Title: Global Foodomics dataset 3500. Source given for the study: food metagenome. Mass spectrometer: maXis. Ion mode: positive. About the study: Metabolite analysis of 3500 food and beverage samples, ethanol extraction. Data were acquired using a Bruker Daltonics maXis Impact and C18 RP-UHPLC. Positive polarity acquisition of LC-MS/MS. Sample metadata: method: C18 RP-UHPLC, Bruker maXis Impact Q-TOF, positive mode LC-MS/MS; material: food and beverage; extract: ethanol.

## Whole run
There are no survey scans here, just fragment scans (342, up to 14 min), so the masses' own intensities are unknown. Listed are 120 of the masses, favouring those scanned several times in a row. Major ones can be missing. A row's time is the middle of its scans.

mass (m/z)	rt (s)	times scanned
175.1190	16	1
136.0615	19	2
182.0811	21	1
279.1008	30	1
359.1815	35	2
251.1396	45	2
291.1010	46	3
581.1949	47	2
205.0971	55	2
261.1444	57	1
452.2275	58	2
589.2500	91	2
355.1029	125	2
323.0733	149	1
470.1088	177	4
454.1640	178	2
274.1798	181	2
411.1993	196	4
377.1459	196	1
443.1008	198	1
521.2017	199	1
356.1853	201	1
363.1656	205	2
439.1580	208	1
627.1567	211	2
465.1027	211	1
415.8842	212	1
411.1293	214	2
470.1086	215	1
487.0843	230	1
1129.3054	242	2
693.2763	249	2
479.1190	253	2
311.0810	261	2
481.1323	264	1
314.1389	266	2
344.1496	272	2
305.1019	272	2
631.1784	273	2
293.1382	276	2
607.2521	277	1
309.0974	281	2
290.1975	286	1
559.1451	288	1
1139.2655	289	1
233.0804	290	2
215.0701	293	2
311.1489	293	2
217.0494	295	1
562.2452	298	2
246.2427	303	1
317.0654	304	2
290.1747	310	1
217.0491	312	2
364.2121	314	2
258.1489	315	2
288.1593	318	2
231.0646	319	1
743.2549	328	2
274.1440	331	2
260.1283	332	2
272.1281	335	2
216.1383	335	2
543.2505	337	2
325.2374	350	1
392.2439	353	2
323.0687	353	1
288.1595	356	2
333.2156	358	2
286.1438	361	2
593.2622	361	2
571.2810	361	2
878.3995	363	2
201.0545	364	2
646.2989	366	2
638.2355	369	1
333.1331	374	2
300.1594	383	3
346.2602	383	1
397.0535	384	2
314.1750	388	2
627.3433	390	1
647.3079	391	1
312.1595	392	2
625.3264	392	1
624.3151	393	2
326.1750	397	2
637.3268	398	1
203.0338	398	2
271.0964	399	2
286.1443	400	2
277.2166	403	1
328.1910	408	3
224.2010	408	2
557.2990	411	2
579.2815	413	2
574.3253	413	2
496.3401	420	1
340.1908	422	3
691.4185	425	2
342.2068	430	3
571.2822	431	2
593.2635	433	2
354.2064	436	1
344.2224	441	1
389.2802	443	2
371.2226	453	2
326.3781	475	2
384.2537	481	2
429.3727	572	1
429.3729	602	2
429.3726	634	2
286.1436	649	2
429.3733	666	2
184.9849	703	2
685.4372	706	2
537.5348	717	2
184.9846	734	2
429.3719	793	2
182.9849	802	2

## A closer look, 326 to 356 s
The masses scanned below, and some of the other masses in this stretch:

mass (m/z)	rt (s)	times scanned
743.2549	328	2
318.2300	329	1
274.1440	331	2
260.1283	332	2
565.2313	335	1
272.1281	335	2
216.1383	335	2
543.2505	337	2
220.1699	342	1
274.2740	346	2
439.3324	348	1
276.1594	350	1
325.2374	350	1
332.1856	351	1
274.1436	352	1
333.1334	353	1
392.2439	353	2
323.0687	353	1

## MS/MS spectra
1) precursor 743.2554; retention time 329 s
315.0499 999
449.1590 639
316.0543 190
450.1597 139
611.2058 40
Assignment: Candidate ion formulas, none certain: C38H39N4O12+, score 0.10. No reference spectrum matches.

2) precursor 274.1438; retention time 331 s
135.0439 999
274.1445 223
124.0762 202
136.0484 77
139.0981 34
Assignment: Likely Piperamide-C5:1, O=C(C=CCCc1ccc2c(c1)OCO2)N1CCCC1 (C16H19NO3, [M+H]+). Likely class: Benzodioxoles.
Annotated peaks:
124.0762 C7H10NO+ from *C=CC(=O)N1CCCC1
135.0439 C8H7O2+ methylenedioxybenzyl or methoxybenzoyl
274.1445 precursor
Candidates for C16H19NO3 [M+H]+, with the chance of each:
Piperamide-C5:1, O=C(C=CCCc1ccc2c(c1)OCO2)N1CCCC1 0.71
none of these 0.29

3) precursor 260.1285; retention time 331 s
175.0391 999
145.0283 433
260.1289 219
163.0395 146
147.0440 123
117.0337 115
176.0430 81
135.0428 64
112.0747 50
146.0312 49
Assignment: Neutral formula C15H17NO3 ([M+H]+); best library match Ilepcimide, SMILES O=C(C=Cc1ccc2c(c1)OCO2)N1CCCCC1. Belongs to Phenylpropanoids and polyketides / Cinnamic acids and derivatives.
Annotated peaks:
112.0747 C6H10NO+ from *C(=O)N1CCCCC1
117.0337 C8H5O+
145.0283 C9H5O2+
147.0440 C9H7O2+ coumaroyl acylium
163.0395 C9H7O3+ caffeoyl acylium
175.0391 C10H7O3+ from *C(=O)C=Cc1ccc2c(c1)OCO2
260.1289 precursor

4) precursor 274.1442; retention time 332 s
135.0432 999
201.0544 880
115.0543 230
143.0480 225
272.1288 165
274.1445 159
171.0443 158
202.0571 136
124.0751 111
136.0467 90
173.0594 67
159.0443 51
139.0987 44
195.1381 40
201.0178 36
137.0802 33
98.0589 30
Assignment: [M+H]+ of C16H19NO3; best candidate, uncertain: Piperlonguminine, CC(C)CNC(=O)C=CC=Cc1ccc2c(c1)OCO2. Likely class: Benzodioxoles.
Annotated peaks:
115.0543 C9H7+
124.0751 C7H10NO+
135.0432 C8H7O2+
143.0480 C10H7O+
159.0443 C10H7O2+
171.0443 C11H7O2+
173.0594 C11H9O2+
201.0544 C12H9O3+ (loss of C4H11N)
274.1445 precursor
Candidates for C16H19NO3 [M+H]+, with the chance of each:
Piperlonguminine, CC(C)CNC(=O)C=CC=Cc1ccc2c(c1)OCO2 0.51
5-(1,3-benzodioxol-5-yl)-N-butan-2-ylpenta-2,4-dienamide, CCC(C)NC(=O)C=CC=Cc1ccc2c(c1)OCO2 0.04
none of these 0.45

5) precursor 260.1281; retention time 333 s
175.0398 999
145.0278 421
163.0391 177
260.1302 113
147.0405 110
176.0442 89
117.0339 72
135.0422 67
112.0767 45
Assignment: Ion formula C15H18NO3+; adduct and structure open. A better scan would help confirm this.

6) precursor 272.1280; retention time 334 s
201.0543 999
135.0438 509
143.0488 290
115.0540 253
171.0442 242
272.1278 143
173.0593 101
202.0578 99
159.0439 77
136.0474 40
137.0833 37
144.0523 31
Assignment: Neutral formula C16H17NO3 ([M+H]+); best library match Piperyline, SMILES O=C(C=CC=Cc1ccc2c(c1)OCO2)N1CCCC1.
Annotated peaks:
115.0540 C9H7+
135.0438 C8H7O2+
143.0488 C10H7O+
159.0439 C10H7O2+
171.0442 C11H7O2+
173.0593 C11H9O2+ from *C=CC=Cc1ccc2c(c1)OCO2
201.0543 C12H9O3+ from *C(=O)C=CC=Cc1ccc2c(c1)OCO2
272.1278 precursor

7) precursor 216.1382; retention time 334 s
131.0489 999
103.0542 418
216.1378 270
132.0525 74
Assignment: Ion formula C14H18NO+; adduct and structure open.
Annotated peaks:
103.0542 C8H7+
131.0489 C9H7O+ (loss of C5H11N)
216.1378 precursor

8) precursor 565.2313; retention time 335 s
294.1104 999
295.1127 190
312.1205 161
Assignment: Comes out with scan 6, and together they fit one molecule, C16H17NO3, as [M+H]+ there and [2M+Na]+ here. The ion is then C32H34N2NaO6+.
Annotated peaks:
294.1104 C16H17NNaO3+
312.1205 C16H19NNaO4+

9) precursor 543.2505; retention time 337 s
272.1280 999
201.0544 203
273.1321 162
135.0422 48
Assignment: Elutes with scan 6, and the two masses fit one molecule, C16H17NO3, as [M+H]+ there and [2M+H]+ here. The ion is then C32H35N2O6+.
Annotated peaks:
201.0544 C12H9O3+
272.1280 C16H18NO3+

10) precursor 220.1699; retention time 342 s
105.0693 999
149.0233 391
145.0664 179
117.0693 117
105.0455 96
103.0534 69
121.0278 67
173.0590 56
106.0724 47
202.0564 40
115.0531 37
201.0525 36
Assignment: Ion formula C14H22NO+; adduct and structure open. A better scan would help confirm this.
Annotated peaks:
103.0534 C8H7+
105.0693 C8H9+
117.0693 C9H9+

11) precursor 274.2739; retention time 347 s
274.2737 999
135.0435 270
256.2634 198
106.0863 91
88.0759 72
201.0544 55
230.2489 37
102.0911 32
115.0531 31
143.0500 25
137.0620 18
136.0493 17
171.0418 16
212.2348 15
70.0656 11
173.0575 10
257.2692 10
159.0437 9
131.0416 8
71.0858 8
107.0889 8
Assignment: Ion formula C16H36NO2+; adduct and structure open.
Annotated peaks:
70.0656 C4H8N+
88.0759 C4H10NO+
102.0911 C5H12NO+
106.0863 C4H12NO2+
256.2634 C16H34NO+ (loss of H2O)
274.2737 precursor

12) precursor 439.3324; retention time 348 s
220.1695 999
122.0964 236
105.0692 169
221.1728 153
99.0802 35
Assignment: The ion at 220.1695 would be the monomer if this is a proton-bound dimer. Low-mass fragments fit 122.0964 C8H12N+, 105.0692 C8H9+. Candidate ion formulas, none certain: C28H43N2O2+, score 0.47. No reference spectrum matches.

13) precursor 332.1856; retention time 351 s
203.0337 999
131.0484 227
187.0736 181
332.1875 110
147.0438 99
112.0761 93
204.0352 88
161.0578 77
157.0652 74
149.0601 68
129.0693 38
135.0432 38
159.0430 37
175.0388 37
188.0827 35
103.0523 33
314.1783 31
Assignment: Tentative composition C19H26NO4+. Likely class: Coumarins and derivatives.
Annotated peaks:
112.0761 C6H10NO+
131.0484 C9H7O+
147.0438 C9H7O2+
149.0601 C9H9O2+
157.0652 C11H9O+
203.0337 C11H7O4+
332.1875 precursor

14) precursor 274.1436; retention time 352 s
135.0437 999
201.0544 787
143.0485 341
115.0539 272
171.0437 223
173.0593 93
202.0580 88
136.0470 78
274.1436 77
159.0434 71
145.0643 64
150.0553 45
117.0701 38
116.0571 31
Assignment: [M+H]+, C16H19NO3, CC(C)CNC(=O)C=CC=Cc1ccc2c(c1)OCO2, Piperlonguminine [level 2]. Class: Benzodioxoles.
Annotated peaks:
115.0539 C9H7+
117.0701 C9H9+
135.0437 C8H7O2+
143.0485 C10H7O+
145.0643 C10H9O+
150.0553 C8H8NO2+
159.0434 C10H7O2+
171.0437 C11H7O2+
173.0593 C11H9O2+ from *C=CC=Cc1ccc2c(c1)OCO2
201.0544 C12H9O3+ from *C(=O)C=CC=Cc1ccc2c(c1)OCO2
274.1436 precursor

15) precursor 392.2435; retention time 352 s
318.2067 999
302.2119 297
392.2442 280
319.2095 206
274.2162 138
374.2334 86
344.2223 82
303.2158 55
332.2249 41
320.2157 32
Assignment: Ion C22H34NO5+, likely [M+H]+ of C22H33NO5; structure open.
Annotated peaks:
274.2162 C18H28NO+
302.2119 C19H28NO2+ (loss of C3H6O3)
318.2067 C19H28NO3+ (loss of C3H6O2)
344.2223 C21H30NO3+ (loss of CH4O2)
392.2442 precursor
Candidates for C22H33NO5 [M+H]+, with the chance of each:
CCC1C2OC(=O)C(C)(O)C2C23CCC(C4CC(C)C(=O)O4)N2CCCCC13 0.22
CCC1C(O)C2C(C)C(=O)OC3C2C2C1CCCCN2C3C1CC(C)C(=O)O1 0.10
CCC1C(O)C2C(C)C(=O)OC23CC(C2CC(C)C(=O)O2)N2CCCCC1C23 0.05
CCC1C2C(CCCN3C(C4CC(C)C(=O)O4)CCC23)OC12CC(C)C(=O)O2 0.03
none of these 0.60

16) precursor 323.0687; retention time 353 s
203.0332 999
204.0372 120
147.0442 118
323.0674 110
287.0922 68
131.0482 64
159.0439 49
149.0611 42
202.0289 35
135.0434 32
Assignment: [M+H]+ of C16H15ClO5; best candidate, uncertain: CC(C)(Cl)C(O)COc1c2ccoc2cc2oc(=O)ccc12. Likely class: Coumarins and derivatives.
Annotated peaks:
131.0482 C9H7O+
147.0442 C9H7O2+
159.0439 C10H7O2+
203.0332 C11H7O4+
323.0674 precursor
Candidates for C16H15ClO5 [M+H]+, with the chance of each:
CC(C)(Cl)C(O)COc1c2ccoc2cc2oc(=O)ccc12 0.56
CC(C)(Cl)C(O)COc1coc2cc3oc(=O)ccc3cc12 (in silico) 0.03
none of these 0.41

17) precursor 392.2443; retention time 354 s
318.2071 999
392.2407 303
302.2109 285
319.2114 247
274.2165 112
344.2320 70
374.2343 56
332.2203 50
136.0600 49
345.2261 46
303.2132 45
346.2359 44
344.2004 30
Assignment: Ion C22H34NO5+, likely [M+H]+ of C22H33NO5; structure open.

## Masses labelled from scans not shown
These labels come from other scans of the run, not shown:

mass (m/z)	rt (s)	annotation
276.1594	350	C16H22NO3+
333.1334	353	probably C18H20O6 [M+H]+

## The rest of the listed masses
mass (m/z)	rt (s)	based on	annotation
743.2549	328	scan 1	unassigned
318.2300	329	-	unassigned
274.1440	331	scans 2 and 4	likely Piperamide-C5:1, C16H19NO3 [M+H]+
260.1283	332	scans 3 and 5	putatively Ilepcimide, C15H17NO3 [M+H]+
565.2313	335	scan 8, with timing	probably [2M+Na]+ of the molecule that gives 272.1281 (putatively Piperyline)
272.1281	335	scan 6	putatively Piperyline, C16H17NO3 [M+H]+
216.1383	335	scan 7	C14H18NO+
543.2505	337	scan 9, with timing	probably [2M+H]+ of the molecule that gives 272.1281 (putatively Piperyline)
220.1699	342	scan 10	probably C14H22NO+
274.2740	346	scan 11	C16H36NO2+
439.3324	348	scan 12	unassigned
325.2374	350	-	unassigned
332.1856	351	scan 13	tentatively C19H26NO4+
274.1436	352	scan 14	putatively Piperlonguminine, C16H19NO3 [M+H]+
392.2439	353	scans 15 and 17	probably C22H33NO5 [M+H]+
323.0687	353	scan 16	tentatively CC(C)(Cl)C(O)COc1c2ccoc2cc2oc(=O)ccc12, C16H15ClO5 [M+H]+

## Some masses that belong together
- At 335 s, 3 masses probably come from one molecule, putatively Piperyline (C16H17NO3): 272.1281 [M+H]+, 543.2505 [2M+H]+ and 565.2313 [2M+Na]+.